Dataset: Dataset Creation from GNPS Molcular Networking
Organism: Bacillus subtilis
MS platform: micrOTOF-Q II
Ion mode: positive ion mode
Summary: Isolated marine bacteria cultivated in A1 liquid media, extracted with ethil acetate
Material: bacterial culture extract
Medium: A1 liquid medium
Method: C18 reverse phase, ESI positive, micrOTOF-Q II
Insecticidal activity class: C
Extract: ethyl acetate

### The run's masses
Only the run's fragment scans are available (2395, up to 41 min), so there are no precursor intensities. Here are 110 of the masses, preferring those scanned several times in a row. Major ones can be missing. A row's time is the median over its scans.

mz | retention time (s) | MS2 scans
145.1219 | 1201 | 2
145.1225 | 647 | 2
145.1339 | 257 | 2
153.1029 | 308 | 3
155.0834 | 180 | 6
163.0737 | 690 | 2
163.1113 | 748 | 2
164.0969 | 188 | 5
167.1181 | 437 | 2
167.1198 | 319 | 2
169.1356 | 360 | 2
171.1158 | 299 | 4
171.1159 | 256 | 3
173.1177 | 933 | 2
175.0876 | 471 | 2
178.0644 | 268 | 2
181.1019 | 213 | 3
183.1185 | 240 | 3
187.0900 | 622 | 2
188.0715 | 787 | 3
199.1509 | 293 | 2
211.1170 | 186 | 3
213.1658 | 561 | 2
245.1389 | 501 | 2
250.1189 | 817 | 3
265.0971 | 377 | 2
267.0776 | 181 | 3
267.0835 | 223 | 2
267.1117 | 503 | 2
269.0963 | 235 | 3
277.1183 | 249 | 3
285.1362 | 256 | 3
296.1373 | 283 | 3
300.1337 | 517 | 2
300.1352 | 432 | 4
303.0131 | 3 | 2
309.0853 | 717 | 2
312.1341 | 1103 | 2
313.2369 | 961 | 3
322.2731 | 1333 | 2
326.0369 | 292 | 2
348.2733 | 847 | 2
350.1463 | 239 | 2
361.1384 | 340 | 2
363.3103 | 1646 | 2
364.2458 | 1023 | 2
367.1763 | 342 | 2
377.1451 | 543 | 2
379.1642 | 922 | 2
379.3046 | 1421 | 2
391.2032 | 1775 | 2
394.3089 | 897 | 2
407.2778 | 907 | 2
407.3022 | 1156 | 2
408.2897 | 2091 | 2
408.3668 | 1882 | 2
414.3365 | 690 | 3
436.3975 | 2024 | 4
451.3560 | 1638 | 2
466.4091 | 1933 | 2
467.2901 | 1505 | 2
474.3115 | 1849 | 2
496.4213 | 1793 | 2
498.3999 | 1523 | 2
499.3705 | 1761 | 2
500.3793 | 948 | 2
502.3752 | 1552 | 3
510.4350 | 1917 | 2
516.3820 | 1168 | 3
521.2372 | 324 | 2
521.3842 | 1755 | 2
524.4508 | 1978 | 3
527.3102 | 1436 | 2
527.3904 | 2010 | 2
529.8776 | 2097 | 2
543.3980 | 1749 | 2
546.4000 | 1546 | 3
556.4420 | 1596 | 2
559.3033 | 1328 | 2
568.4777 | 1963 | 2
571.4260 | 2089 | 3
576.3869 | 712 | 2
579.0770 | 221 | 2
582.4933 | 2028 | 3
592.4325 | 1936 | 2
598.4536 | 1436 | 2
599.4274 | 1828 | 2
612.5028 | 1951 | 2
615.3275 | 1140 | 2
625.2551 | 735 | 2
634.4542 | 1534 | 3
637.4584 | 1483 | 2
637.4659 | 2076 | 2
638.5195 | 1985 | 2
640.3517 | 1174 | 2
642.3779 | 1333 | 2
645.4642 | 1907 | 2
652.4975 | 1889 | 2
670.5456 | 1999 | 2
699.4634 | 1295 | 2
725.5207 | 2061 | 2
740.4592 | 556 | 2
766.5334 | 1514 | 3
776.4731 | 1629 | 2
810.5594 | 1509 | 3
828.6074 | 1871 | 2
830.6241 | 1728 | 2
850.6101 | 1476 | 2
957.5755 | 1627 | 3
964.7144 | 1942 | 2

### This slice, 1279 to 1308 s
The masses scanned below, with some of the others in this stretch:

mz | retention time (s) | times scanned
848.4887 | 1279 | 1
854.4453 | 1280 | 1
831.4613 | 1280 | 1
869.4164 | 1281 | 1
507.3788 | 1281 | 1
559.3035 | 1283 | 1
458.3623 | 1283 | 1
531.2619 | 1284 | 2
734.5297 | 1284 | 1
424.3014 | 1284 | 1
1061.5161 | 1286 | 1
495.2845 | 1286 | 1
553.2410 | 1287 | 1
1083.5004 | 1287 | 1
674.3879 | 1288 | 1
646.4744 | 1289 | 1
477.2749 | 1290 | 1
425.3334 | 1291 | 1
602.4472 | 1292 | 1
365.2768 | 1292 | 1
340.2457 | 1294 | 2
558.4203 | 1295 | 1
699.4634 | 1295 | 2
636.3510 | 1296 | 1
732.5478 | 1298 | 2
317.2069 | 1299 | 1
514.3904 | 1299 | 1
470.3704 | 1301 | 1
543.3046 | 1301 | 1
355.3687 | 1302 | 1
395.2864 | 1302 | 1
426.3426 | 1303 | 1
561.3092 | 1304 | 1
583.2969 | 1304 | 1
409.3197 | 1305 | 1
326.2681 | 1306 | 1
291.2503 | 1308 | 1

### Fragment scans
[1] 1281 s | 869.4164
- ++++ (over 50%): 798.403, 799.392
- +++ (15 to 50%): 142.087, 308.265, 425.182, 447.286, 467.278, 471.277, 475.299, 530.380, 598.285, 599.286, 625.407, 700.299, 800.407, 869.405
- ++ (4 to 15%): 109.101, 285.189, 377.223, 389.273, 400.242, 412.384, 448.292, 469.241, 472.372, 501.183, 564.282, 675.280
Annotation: Fragments with one fitting formula: 142.087 C7H12NO2+, 109.101 C8H13+.

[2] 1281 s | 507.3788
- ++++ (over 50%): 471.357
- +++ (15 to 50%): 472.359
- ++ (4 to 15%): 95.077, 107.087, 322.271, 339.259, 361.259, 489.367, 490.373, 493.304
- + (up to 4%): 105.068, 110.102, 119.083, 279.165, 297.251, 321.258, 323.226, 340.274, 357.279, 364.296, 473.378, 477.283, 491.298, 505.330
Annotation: C29H51N2O5+; most likely C29H50N2O5 as [M+H]+. No structure assigned. Estimated probability 0.81. Class: Steroids and steroid derivatives.
Peaks:
- 489.367 C29H49N2O4+
- 471.357 C29H47N2O3+
- 339.259 C19H35N2O3+
- 322.271 C20H36NO2+
- 107.087 C8H11+

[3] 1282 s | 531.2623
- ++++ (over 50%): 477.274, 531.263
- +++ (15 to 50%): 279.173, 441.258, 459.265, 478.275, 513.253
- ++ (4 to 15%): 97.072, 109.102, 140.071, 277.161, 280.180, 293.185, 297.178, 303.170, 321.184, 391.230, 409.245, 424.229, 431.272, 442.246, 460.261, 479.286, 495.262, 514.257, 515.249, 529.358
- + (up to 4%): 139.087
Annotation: C29H40ClN2O5+; most likely C29H39ClN2O5 as [M+H]+. No structure assigned. Estimated probability 0.84.
Peaks:
- 531.263 C29H40ClN2O5+ precursor
- 513.253 C29H38ClN2O4+
- 479.286 C29H39N2O4+
- 477.274 C29H37N2O4+
- 460.261 C27H39ClNO3+
- 442.246 C27H37ClNO2+
- 297.178 C15H25N2O4+
- 280.180 C17H27ClN+
- 140.071 C7H10NO2+
- 139.087 C7H11N2O+
- 109.102 C8H13+
Ranked candidates for C29H39ClN2O5 [M+H]+:
- Capsimycin D, CCC1C(C)CC2C3CC4C=CC(O)=C5C(=O)NC(CCCNC(=O)C=CCC4C3C(O)C(Cl)C12)C5=O 12%
- pactamide F, CCC1CC2CC3C4CC=CC(=O)NCCCC5NC(=O)C(=C5O)C(=O)C=CC4CCC3C2C1(O)CCl 11%
- other 77%

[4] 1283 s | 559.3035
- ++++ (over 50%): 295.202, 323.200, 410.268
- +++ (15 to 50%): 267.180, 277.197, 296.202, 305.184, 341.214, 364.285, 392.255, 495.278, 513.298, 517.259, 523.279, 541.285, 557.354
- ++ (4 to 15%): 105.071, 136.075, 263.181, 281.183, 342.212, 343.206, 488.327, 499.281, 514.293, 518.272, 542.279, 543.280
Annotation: Candidate ion formulas, none certain: C30H43N2O8+, score 0.31. Losses from the precursor: 2 H2O to 523.279, CH2O2 to 513.298, C2H4O2 to 499.281.

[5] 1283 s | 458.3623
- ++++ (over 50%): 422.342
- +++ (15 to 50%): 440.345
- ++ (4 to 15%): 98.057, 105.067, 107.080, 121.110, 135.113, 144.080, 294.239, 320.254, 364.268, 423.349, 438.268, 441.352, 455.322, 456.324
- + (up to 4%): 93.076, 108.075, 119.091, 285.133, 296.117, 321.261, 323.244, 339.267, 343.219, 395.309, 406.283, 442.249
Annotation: Ion formula probably C29H48NO3+. Estimated probability 0.77.
Peaks:
- 440.345 C29H46NO2+
- 422.342 C29H44NO+
- 320.254 C20H34NO2+
- 294.239 C18H32NO2+
- 144.080 C10H10N+

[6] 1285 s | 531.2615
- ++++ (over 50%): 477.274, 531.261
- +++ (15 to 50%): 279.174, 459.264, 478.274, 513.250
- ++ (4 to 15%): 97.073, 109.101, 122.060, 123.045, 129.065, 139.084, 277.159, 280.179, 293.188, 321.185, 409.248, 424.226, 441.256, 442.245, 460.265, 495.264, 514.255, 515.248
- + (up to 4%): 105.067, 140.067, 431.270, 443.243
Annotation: C29H40ClN2O5+; most likely C29H39ClN2O5 as [M+H]+. No structure assigned. Estimated probability 0.85.
Peaks:
- 531.261 C29H40ClN2O5+ precursor
- 513.250 C29H38ClN2O4+
- 477.274 C29H37N2O4+
- 443.243 C26H36ClN2O2+
- 441.256 C28H38ClO2+
- 277.159 C20H21O+
- 129.065 C5H9N2O2+
- 123.045 C7H7O2+
- 122.060 C7H8NO+
- 109.101 C8H13+
- 105.067 C3H9N2O2+
Ranked candidates for C29H39ClN2O5 [M+H]+:
- Capsimycin D, CCC1C(C)CC2C3CC4C=CC(O)=C5C(=O)NC(CCCNC(=O)C=CCC4C3C(O)C(Cl)C12)C5=O 12%
- pactamide F, CCC1CC2CC3C4CC=CC(=O)NCCCC5NC(=O)C(=C5O)C(=O)C=CC4CCC3C2C1(O)CCl 11%
- other 77%

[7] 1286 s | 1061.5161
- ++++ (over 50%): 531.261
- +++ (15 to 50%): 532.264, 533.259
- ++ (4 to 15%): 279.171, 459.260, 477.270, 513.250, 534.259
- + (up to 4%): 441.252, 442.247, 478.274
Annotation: Comes out with scan 3, and the two masses fit one molecule, C29H39ClN2O5, as [M+H]+ there and [2M+H]+ here. The ion is then C58H79Cl2N4O10+.

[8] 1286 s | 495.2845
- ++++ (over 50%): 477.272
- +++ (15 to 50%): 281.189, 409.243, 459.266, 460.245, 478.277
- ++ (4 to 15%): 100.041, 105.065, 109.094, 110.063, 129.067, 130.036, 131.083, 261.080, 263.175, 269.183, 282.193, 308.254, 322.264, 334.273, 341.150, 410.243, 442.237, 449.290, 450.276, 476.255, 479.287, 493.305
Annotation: Ion formula probably C29H39N2O5+. Estimated probability 0.57.
Peaks:
- 477.272 C29H37N2O4+
- 460.245 C29H34NO4+
- 459.266 C29H35N2O3+
- 442.237 C29H32NO3+
- 409.243 C25H33N2O3+
- 341.150 C19H21N2O4+
- 281.189 C20H25O+
- 269.183 C14H25N2O3+
- 263.175 C15H23N2O2+
- 131.083 C10H11+
- 105.065 C3H9N2O2+

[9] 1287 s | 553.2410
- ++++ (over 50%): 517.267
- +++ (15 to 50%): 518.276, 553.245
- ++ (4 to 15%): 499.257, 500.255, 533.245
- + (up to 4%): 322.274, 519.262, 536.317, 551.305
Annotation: Elutes with scan 3, and together they fit one molecule, C29H39ClN2O5, as [M+H]+ there and [M+Na]+ here. So this ion is probably C29H39ClN2NaO5+.
Peaks:
- 553.245 C29H39ClN2NaO5+ precursor
- 517.267 C29H38N2NaO5+
- 500.255 C29H39ClNO4+

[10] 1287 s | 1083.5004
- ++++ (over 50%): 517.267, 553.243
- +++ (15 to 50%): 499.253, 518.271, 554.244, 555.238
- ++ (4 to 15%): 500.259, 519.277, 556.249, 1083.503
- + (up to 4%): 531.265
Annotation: Appears at about the same time as scan 3, and the two masses fit one molecule, C29H39ClN2O5, as [M+H]+ there and [2M+Na]+ here. The ion is then C58H78Cl2N4NaO10+.

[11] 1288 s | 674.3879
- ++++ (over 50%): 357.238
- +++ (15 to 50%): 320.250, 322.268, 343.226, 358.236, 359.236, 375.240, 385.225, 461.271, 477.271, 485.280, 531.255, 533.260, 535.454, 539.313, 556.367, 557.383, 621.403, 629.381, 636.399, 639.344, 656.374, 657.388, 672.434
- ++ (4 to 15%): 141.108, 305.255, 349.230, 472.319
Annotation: Candidate ion formulas, none certain: C35H57NNaO10+, score 0.48. Losses from the precursor: H2O to 656.374, H2O + NH3 to 639.344.

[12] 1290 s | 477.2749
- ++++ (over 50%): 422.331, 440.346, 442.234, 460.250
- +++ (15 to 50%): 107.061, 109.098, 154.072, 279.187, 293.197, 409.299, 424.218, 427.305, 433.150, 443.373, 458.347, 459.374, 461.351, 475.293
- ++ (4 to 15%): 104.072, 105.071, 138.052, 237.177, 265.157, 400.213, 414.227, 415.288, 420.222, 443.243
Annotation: Ion formula probably C29H37N2O4+.

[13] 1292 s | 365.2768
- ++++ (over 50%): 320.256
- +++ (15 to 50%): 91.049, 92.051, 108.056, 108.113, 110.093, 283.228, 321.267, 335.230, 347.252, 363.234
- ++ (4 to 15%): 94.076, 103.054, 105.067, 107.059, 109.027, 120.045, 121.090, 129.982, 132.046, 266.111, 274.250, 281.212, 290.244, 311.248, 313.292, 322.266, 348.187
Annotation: Losses from the precursor: CH3NO to 320.256, C2H5NO2 to 290.244.

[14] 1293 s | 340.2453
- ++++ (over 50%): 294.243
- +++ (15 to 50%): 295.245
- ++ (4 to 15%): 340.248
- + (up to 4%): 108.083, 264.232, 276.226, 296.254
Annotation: Candidate ion formulas, none certain: C19H34NO4+, score 0.41.

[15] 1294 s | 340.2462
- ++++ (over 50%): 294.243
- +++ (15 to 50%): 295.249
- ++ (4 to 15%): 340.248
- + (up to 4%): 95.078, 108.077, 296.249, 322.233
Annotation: Candidate ion formulas, none certain: C19H34NO4+, score 0.80. Top candidate: [M+H]+ of C19H33NO4.

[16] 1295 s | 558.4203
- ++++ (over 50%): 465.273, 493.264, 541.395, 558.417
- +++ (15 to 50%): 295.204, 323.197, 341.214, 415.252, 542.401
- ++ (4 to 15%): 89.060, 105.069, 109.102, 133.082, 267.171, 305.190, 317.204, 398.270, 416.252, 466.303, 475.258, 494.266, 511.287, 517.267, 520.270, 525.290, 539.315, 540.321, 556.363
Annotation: Losses from the precursor: NH3 to 541.395. Fragments with one fitting formula: 109.102 C8H13+, 89.060 C4H9O2+.

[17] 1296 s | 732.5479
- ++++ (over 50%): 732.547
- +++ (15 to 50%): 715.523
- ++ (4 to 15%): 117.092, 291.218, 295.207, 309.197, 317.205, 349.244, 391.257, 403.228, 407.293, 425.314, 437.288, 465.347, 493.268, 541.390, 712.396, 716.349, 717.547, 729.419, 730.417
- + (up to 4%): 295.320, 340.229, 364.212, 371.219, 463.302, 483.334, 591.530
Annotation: Losses from the precursor: C2H8NO4P to 591.530. Fragments with one fitting formula: 117.092 C6H13O2+.

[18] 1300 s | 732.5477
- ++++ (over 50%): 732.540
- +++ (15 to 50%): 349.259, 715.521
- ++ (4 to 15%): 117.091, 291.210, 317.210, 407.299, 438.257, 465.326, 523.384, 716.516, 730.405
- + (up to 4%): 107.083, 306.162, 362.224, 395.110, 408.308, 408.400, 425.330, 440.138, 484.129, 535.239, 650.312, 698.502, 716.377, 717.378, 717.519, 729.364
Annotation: Candidate ion formulas, none certain: C49H70N3O2+, score 0.14; C42H74N3O7+, score 0.14; C40H75N3NaO7+, score 0.11. Losses from the precursor: NH3 to 715.521.

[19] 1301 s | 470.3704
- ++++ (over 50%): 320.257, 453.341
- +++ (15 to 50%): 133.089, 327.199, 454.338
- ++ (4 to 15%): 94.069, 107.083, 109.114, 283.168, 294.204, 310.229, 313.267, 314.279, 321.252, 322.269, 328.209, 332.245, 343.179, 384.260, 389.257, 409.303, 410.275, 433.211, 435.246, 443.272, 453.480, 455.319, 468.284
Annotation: Losses from the precursor: NH3 to 453.341.

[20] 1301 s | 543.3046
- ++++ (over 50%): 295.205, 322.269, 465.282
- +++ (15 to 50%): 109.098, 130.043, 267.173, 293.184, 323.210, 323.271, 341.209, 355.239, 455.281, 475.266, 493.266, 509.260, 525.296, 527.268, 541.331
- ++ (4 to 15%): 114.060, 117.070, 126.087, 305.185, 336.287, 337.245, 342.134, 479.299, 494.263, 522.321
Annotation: Candidate ion formulas, none certain: C30H43N2O7+, score 0.33; C28H44N2NaO7+, score 0.16. Fragments with one fitting formula: 117.070 C9H9+.

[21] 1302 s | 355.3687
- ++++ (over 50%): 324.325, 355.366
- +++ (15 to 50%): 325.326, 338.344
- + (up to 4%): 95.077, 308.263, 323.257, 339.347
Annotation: Candidate ion formulas, none certain: C22H47N2O+, score 0.75. Top candidate: [M+H]+ of C22H46N2O. Under C22H47N2O+: fragments: 338.344 C22H44NO+, 324.325 C21H42NO+. Losses from the precursor: CH5N to 324.325.

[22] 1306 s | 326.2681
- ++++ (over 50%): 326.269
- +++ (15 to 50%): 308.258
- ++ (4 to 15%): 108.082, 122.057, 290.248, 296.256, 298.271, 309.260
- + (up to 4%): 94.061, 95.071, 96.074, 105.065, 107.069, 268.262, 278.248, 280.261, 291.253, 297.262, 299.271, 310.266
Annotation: Ion formula C19H36NO3+; adduct and structure open. Estimated probability 0.91.
Peaks:
- 326.269 C19H36NO3+ precursor
- 308.258 C19H34NO2+
- 298.271 C18H36NO2+
- 296.256 C18H34NO2+
- 290.248 C19H32NO+
- 280.261 C18H34NO+
- 278.248 C18H32NO+
- 268.262 C17H34NO+

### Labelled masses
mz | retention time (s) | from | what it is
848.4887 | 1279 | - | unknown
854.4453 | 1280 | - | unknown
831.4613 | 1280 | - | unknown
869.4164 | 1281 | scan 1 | unknown
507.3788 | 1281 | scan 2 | probably C29H50N2O5 [M+H]+
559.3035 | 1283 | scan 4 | unknown
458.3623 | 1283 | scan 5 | tentatively C29H48NO3+
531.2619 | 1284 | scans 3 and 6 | probably C29H39ClN2O5 [M+H]+
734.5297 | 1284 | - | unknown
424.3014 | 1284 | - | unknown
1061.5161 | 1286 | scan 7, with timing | probably [2M+H]+ of the molecule that gives 531.2619 (C29H39ClN2O5)
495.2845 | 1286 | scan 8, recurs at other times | tentatively C29H39N2O5+ (perhaps background, or a peak's tail)
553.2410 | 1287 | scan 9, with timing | probably [M+Na]+ of the molecule that gives 531.2619 (C29H39ClN2O5)
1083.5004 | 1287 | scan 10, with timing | probably [2M+Na]+ of the molecule that gives 531.2619 (C29H39ClN2O5)
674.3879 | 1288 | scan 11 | unknown
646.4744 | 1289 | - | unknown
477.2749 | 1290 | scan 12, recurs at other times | tentatively C29H37N2O4+ (perhaps background, or a peak's tail)
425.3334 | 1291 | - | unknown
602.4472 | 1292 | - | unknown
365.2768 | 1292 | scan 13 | unknown
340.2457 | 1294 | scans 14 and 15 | unknown
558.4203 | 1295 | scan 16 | unknown
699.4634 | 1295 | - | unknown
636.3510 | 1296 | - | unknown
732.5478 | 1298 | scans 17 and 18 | unknown
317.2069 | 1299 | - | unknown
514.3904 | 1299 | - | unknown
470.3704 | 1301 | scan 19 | unknown
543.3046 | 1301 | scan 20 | unknown
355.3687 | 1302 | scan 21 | unknown
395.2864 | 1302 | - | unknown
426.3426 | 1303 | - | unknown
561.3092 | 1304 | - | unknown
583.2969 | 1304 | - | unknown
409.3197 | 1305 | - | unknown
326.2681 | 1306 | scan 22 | C19H36NO3+
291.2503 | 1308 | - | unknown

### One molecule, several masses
- At 1284 s, 4 masses probably come from one molecule, C29H39ClN2O5: 531.2619 [M+H]+, 553.2410 [M+Na]+, 1061.5161 [2M+H]+ and 1083.5004 [2M+Na]+.